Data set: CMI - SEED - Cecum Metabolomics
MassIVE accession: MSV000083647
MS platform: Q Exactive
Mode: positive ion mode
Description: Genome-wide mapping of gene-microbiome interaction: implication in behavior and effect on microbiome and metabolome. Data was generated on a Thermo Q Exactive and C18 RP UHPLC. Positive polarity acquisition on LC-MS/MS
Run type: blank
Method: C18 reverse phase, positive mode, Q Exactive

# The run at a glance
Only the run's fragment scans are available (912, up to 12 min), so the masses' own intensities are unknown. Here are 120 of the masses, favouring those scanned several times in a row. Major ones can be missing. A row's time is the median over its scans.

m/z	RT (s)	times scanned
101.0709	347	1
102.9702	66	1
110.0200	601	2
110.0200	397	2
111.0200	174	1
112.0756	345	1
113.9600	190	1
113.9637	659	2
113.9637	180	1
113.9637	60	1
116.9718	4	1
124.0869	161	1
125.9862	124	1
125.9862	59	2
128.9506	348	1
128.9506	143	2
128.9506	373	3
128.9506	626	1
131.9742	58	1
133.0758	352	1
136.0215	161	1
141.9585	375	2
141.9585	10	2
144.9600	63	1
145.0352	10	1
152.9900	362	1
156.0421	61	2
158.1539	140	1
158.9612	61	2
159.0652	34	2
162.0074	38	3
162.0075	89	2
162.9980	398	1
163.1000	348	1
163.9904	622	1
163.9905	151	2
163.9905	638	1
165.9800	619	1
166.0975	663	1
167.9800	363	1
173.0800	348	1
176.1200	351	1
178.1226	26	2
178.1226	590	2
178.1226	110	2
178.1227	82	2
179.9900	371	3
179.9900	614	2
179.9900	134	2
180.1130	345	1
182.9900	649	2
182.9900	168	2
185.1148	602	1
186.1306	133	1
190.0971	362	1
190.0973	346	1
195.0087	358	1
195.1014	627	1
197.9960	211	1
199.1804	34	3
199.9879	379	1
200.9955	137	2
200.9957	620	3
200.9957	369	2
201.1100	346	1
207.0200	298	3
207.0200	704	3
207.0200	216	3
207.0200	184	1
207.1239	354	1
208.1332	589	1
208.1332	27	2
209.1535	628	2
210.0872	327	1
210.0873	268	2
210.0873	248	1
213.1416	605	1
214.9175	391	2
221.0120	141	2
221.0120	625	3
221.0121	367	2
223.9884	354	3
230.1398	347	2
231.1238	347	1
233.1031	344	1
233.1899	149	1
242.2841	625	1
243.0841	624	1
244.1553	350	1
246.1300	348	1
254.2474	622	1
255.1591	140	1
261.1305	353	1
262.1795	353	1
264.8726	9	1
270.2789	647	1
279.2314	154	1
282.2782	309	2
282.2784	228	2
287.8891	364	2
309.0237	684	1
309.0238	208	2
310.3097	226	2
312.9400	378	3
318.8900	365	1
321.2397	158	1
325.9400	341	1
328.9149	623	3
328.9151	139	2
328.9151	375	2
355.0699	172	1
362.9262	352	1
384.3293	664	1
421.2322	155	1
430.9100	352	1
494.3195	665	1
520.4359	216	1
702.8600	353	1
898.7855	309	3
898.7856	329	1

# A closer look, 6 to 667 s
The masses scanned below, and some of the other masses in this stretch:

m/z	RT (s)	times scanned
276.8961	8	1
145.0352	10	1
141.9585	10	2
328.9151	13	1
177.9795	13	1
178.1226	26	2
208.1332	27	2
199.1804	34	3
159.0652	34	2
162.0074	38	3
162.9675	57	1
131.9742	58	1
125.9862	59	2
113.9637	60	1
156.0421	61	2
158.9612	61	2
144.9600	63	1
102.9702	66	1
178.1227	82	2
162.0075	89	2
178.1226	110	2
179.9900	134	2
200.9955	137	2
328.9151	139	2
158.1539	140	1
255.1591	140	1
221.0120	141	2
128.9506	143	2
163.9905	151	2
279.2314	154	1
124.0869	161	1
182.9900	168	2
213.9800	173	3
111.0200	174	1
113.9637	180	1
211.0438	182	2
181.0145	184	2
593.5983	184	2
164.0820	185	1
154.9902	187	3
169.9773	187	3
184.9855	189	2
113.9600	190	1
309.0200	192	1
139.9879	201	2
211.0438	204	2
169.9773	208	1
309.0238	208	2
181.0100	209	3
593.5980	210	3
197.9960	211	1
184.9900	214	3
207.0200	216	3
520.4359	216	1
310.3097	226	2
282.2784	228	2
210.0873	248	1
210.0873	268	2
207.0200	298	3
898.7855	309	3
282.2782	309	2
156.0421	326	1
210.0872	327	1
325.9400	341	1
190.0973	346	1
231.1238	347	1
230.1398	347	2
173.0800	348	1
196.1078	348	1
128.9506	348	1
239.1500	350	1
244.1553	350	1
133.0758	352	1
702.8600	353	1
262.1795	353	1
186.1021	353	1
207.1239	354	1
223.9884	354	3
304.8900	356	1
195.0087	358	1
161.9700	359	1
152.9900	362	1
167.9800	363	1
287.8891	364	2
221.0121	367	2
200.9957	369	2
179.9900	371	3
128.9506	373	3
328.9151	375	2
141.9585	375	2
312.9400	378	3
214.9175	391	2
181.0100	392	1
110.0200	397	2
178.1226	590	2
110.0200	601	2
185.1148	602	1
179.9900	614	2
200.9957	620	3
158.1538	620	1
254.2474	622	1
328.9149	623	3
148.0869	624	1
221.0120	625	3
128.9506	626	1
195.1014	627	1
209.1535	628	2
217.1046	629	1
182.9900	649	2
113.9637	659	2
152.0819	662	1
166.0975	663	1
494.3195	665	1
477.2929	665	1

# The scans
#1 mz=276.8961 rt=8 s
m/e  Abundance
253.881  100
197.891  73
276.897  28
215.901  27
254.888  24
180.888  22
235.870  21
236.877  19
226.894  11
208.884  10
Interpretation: Reads as inorganic or metal-containing ion. Estimated probability 0.80.

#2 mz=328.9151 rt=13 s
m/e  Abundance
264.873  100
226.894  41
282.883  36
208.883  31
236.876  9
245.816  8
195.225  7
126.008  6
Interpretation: Reads as inorganic or metal-containing ion. Estimated probability 0.80.

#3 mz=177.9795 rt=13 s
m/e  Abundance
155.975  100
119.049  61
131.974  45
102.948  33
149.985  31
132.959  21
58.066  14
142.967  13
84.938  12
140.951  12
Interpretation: Reads as inorganic or metal-containing ion. Estimated probability 0.80.

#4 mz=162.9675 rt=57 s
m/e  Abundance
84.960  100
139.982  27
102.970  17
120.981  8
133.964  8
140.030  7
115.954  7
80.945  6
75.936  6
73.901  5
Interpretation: Reads as inorganic or metal-containing ion. Estimated probability 0.80.

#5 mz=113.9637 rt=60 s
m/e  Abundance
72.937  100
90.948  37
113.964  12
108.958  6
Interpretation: Reads as iron adduct ion (FeC2H4NO+). Estimated probability 0.97.

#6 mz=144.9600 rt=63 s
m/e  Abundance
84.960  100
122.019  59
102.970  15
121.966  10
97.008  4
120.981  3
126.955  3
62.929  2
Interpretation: Reads as inorganic or metal-containing ion. Estimated probability 0.80.

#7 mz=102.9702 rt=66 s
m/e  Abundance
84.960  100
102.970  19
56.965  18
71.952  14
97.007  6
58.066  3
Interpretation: Reads as inorganic or metal-containing ion. Estimated probability 0.80.

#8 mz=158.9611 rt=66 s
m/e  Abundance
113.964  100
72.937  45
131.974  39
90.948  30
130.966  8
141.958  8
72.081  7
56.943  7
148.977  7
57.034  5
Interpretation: Reads as inorganic or metal-containing ion. Estimated probability 0.80.

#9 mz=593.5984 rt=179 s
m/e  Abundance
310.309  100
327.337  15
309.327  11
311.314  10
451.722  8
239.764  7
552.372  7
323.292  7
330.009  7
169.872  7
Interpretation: Best ion formula, uncertain: C38H77N2O2+. The call may need more than this one scan. Estimated probability 0.53.
Fragment ions:
  327.337: C20H43N2O+
  310.309: C20H40NO+
  309.327: C20H41N2+
Possible structures for C38H76N2O2 [M+H]+ (probability):
  CCCCCCCCCCCCCCCCCC(=O)NCCNC(=O)CCCCCCCCCCCCCCCCC 0.30
  something else 0.70

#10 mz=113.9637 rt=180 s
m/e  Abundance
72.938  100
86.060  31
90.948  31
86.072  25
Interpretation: Reads as iron adduct ion (FeC2H4NO+). A better scan would help confirm this. Estimated probability 0.95.

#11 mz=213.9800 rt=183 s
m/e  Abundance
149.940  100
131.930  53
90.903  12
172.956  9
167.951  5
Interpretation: Reads as inorganic or metal-containing ion. Estimated probability 0.80.

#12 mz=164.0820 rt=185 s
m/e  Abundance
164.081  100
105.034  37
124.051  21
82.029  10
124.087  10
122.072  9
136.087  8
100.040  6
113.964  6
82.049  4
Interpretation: Likely formula C8H9N3O ([M+H]+, ion C8H10N3O+). Estimated probability 0.78.
Fragment ions:
  164.081: precursor
  136.087: C7H10N3+ loss of CO
  124.051: C5H6N3O+ loss of C3H4
  122.072: C6H8N3+ loss of C2H2O
  105.034: C7H5O+ loss of CH5N3
  82.029: C4H4NO+ loss of C4H6N2
Possible structures for C8H9N3O [M+H]+ (probability):
  N-(diaminomethylidene)benzamide, NC(N)=NC(=O)c1ccccc1 0.27
  2,5-dimethyl-1H-pyrazolo[1,5-a]pyrimidin-7-one, Cc1cc(=O)n2[nH]c(C)cc2n1 0.04
  something else 0.69

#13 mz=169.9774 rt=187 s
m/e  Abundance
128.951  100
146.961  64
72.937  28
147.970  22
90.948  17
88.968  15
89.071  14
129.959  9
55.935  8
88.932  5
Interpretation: Reads as inorganic or metal-containing ion. Estimated probability 0.80.

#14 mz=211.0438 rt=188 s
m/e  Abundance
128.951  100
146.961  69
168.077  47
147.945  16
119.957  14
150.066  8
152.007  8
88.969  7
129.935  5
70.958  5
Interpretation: Reads as inorganic or metal-containing ion. Estimated probability 0.80.

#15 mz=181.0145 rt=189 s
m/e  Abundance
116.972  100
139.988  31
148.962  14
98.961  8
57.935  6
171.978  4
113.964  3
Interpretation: Reads as inorganic or metal-containing ion. Estimated probability 0.80.

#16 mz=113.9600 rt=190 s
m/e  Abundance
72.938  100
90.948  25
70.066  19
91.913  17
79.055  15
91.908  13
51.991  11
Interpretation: Reads as inorganic or metal-containing ion. Estimated probability 0.80.

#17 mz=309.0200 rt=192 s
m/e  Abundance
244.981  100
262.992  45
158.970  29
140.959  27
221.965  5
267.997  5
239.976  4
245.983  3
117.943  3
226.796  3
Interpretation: Reads as inorganic or metal-containing ion. Estimated probability 0.80.

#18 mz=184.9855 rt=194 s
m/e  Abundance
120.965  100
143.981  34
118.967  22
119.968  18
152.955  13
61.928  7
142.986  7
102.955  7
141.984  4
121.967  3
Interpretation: Reads as inorganic or metal-containing ion. Estimated probability 0.80.

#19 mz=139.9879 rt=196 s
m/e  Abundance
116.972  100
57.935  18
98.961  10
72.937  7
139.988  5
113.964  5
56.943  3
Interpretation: Reads as inorganic or metal-containing ion. Estimated probability 0.80.

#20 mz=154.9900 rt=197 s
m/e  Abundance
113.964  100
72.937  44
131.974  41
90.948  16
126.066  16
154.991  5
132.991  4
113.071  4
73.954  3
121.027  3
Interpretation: Reads as inorganic or metal-containing ion. Estimated probability 0.80.

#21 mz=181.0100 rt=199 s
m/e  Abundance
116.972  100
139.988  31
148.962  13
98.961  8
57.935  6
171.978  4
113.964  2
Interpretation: Reads as inorganic or metal-containing ion. Estimated probability 0.80.

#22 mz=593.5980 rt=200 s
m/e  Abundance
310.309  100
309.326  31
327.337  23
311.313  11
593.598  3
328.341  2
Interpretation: Tentatively CCCCCCCCCCCCCCCCCC(=O)NCCNC(=O)CCCCCCCCCCCCCCCCC or a related isomer (C38H76N2O2, [M+H]+). Estimated probability 0.52. Class: Fatty Acyls.
Fragment ions:
  593.598: precursor
  327.337: C20H43N2O+
  310.309: C20H40NO+
  309.326: C20H41N2+
Possible structures for C38H76N2O2 [M+H]+ (probability):
  CCCCCCCCCCCCCCCCCC(=O)NCCNC(=O)CCCCCCCCCCCCCCCCC 0.44
  something else 0.56

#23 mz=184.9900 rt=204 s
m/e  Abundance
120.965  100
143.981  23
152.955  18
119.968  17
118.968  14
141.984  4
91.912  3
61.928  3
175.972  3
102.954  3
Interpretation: Reads as inorganic or metal-containing ion. Estimated probability 0.80.

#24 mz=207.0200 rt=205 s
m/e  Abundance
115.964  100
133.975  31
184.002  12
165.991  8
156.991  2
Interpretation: Reads as inorganic or metal-containing ion. A better scan would help confirm this. Estimated probability 0.78.

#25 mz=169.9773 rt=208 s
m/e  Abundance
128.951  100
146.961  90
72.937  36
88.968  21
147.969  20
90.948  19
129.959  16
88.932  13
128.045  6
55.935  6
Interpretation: Reads as inorganic or metal-containing ion. Estimated probability 0.80.

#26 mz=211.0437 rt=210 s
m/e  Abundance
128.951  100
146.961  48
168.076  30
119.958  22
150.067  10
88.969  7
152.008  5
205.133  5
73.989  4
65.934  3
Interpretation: Reads as inorganic or metal-containing ion. Estimated probability 0.80.

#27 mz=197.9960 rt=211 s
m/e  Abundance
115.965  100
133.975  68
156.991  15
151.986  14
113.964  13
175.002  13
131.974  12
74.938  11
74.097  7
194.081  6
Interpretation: Reads as inorganic or metal-containing ion. Estimated probability 0.80.

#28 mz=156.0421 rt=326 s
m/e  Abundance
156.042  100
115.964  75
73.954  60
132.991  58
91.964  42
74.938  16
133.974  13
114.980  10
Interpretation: Reads as inorganic or metal-containing ion. Estimated probability 0.80.

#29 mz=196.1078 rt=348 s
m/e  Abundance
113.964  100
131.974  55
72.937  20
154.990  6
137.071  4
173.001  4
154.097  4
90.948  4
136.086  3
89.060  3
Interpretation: Best ion formula, uncertain: C9H14N3O2+. This ion alone may not settle the call. Some main peaks are unassigned, so the spectrum may be mixed.

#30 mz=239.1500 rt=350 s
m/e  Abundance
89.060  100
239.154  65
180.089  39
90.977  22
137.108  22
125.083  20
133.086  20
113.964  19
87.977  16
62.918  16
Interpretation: Not annotated.

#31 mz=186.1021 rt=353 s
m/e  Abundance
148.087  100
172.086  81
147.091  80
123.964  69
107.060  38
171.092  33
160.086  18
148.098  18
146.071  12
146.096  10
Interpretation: Best ion formula, uncertain: C11H12N3+. May be an in-source fragment. Estimated probability 0.66.
Fragment ions:
  172.086: C10H10N3+ loss of CH2
  160.086: C9H10N3+ loss of C2H2
  148.087: C8H10N3+ loss of C3H2
  147.091: C9H11N2+ loss of C2HN
  146.096: C10H12N+ loss of CN2
  146.071: C8H8N3+ loss of C3H4
  107.060: C6H7N2+ loss of C5H5N

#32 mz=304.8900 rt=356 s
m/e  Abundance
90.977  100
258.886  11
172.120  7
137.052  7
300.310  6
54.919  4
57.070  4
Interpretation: Reads as inorganic or metal-containing ion. A better scan would help confirm this. Estimated probability 0.78.

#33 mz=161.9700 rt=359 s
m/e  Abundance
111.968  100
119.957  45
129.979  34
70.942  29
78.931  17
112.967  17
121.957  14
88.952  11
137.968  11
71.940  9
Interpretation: Reads as inorganic or metal-containing ion. Estimated probability 0.80.

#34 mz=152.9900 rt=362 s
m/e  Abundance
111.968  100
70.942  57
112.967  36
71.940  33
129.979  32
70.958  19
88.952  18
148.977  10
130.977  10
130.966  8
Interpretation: Reads as inorganic or metal-containing ion. Estimated probability 0.80.

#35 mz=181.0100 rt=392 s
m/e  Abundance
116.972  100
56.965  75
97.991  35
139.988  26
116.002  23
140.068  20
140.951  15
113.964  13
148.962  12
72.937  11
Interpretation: Reads as inorganic or metal-containing ion. Estimated probability 0.80.

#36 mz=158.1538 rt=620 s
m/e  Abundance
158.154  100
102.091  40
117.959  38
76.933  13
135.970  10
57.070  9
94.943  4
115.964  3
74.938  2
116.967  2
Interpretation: Likely formula C9H19NO ([M+H]+, ion C9H20NO+).

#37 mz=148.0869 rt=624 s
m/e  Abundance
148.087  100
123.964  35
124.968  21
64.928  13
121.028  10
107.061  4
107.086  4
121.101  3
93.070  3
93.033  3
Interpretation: Likely formula C8H9N3 ([M+H]+, ion C8H10N3+).

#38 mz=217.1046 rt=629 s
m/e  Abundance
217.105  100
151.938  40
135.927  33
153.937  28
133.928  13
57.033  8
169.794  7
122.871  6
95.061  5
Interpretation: Reads as inorganic or metal-containing ion. Estimated probability 0.80.

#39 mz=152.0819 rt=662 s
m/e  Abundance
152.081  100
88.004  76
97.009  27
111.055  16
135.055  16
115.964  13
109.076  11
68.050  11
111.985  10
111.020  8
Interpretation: Precursor loses NH3 to 135.055, HNCO to 109.076.

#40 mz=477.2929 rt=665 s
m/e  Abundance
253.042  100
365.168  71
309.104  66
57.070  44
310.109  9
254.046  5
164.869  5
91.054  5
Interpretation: Best ion formula, uncertain: C28H43FO3P+. Estimated probability 0.62.
Fragment ions:
  365.168: C20H27FO3P+
  309.104: C16H19FO3P+
  253.042: C12H11FO3P+
  57.070: C4H9+
Possible structures for C28H42FO3P [M+H]+ (probability):
  CC(C)(C)c1ccc(OP(=O)(F)Oc2ccc(C(C)(C)C)cc2C(C)(C)C)c(C(C)(C)C)c1 0.31
  something else 0.69

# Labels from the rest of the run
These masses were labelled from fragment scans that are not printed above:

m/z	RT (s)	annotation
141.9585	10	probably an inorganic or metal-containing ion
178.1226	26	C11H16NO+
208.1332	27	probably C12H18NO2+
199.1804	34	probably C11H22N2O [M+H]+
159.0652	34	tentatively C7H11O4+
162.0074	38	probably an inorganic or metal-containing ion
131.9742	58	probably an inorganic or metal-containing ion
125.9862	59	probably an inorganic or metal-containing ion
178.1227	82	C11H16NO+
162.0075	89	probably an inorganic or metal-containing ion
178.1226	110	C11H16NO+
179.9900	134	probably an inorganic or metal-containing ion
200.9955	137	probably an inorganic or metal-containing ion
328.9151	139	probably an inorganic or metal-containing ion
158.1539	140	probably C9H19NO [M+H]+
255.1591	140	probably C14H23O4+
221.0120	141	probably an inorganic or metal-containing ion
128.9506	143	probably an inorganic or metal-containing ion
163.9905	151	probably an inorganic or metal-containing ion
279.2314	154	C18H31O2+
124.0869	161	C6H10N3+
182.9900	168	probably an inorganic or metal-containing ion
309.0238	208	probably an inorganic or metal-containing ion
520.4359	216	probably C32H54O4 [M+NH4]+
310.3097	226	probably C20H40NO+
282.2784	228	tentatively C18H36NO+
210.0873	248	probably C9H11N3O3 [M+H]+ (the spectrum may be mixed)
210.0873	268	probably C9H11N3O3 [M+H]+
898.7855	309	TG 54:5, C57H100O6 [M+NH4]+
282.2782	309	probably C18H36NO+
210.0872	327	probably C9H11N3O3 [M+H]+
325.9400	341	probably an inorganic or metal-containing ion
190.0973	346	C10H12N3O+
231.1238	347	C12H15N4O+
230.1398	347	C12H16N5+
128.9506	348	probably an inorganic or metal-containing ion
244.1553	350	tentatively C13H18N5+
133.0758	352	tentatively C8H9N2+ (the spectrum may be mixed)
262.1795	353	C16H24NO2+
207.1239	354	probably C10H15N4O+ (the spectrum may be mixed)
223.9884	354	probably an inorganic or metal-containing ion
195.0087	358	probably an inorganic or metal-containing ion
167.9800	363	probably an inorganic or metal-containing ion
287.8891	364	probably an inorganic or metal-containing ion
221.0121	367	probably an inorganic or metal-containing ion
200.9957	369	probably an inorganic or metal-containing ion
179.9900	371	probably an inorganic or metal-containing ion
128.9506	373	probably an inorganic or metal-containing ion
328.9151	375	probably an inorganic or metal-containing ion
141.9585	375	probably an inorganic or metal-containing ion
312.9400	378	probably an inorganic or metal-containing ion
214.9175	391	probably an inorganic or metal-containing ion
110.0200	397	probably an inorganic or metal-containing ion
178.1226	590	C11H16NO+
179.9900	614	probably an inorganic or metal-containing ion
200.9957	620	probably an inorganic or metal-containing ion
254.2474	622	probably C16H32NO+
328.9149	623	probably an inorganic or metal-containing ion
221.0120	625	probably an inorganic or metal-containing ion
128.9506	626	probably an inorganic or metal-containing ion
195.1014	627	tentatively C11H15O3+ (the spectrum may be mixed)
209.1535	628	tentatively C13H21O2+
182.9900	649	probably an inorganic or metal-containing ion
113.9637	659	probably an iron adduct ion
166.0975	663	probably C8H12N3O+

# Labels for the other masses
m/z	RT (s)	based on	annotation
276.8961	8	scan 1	probably an inorganic or metal-containing ion
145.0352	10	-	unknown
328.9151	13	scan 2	probably an inorganic or metal-containing ion
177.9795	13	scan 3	probably an inorganic or metal-containing ion
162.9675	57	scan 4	probably an inorganic or metal-containing ion
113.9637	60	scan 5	probably an iron adduct ion
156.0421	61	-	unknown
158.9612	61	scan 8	probably an inorganic or metal-containing ion
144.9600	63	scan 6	probably an inorganic or metal-containing ion
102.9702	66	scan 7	probably an inorganic or metal-containing ion
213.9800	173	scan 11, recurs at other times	probably an inorganic or metal-containing ion (perhaps background, or a peak's tail)
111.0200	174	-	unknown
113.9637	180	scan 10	probably an iron adduct ion
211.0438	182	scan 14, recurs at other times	probably an inorganic or metal-containing ion (perhaps background, or a peak's tail)
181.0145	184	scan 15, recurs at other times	probably an inorganic or metal-containing ion (perhaps background, or a peak's tail)
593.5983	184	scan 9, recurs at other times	tentatively C38H77N2O2+ (perhaps background, or a peak's tail)
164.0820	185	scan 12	probably C8H9N3O [M+H]+
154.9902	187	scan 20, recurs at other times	probably an inorganic or metal-containing ion (perhaps background, or a peak's tail)
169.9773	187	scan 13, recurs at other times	probably an inorganic or metal-containing ion (perhaps background, or a peak's tail)
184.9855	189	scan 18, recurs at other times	probably an inorganic or metal-containing ion (perhaps background, or a peak's tail)
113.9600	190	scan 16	probably an inorganic or metal-containing ion
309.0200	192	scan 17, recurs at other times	probably an inorganic or metal-containing ion (perhaps background, or a peak's tail)
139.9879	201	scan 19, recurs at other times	probably an inorganic or metal-containing ion (perhaps background, or a peak's tail)
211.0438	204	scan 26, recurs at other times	probably an inorganic or metal-containing ion (perhaps background, or a peak's tail)
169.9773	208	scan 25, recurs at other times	probably an inorganic or metal-containing ion (perhaps background, or a peak's tail)
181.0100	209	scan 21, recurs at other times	probably an inorganic or metal-containing ion (perhaps background, or a peak's tail)
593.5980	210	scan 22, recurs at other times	tentatively CCCCCCCCCCCCCCCCCC(=O)NCCNC(=O)CCCCCCCCCCCCCCCCC or an isomer, C38H76N2O2 [M+H]+, usually a lab contaminant (perhaps background, or a peak's tail)
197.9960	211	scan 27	probably an inorganic or metal-containing ion
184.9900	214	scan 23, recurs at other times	probably an inorganic or metal-containing ion (perhaps background, or a peak's tail)
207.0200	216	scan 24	probably an inorganic or metal-containing ion
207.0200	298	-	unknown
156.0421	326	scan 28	probably an inorganic or metal-containing ion
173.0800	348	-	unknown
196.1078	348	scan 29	tentatively C9H14N3O2+ (the spectrum may be mixed)
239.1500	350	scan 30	unknown
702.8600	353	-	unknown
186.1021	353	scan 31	tentatively C11H12N3+
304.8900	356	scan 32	probably an inorganic or metal-containing ion
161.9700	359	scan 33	probably an inorganic or metal-containing ion
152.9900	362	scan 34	probably an inorganic or metal-containing ion
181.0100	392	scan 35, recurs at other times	probably an inorganic or metal-containing ion (perhaps background, or a peak's tail)
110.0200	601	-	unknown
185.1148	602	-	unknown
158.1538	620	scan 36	probably C9H19NO [M+H]+
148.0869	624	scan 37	probably C8H9N3 [M+H]+
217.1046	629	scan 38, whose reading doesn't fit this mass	unknown
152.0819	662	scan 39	unknown
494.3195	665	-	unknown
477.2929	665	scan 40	tentatively C28H43FO3P+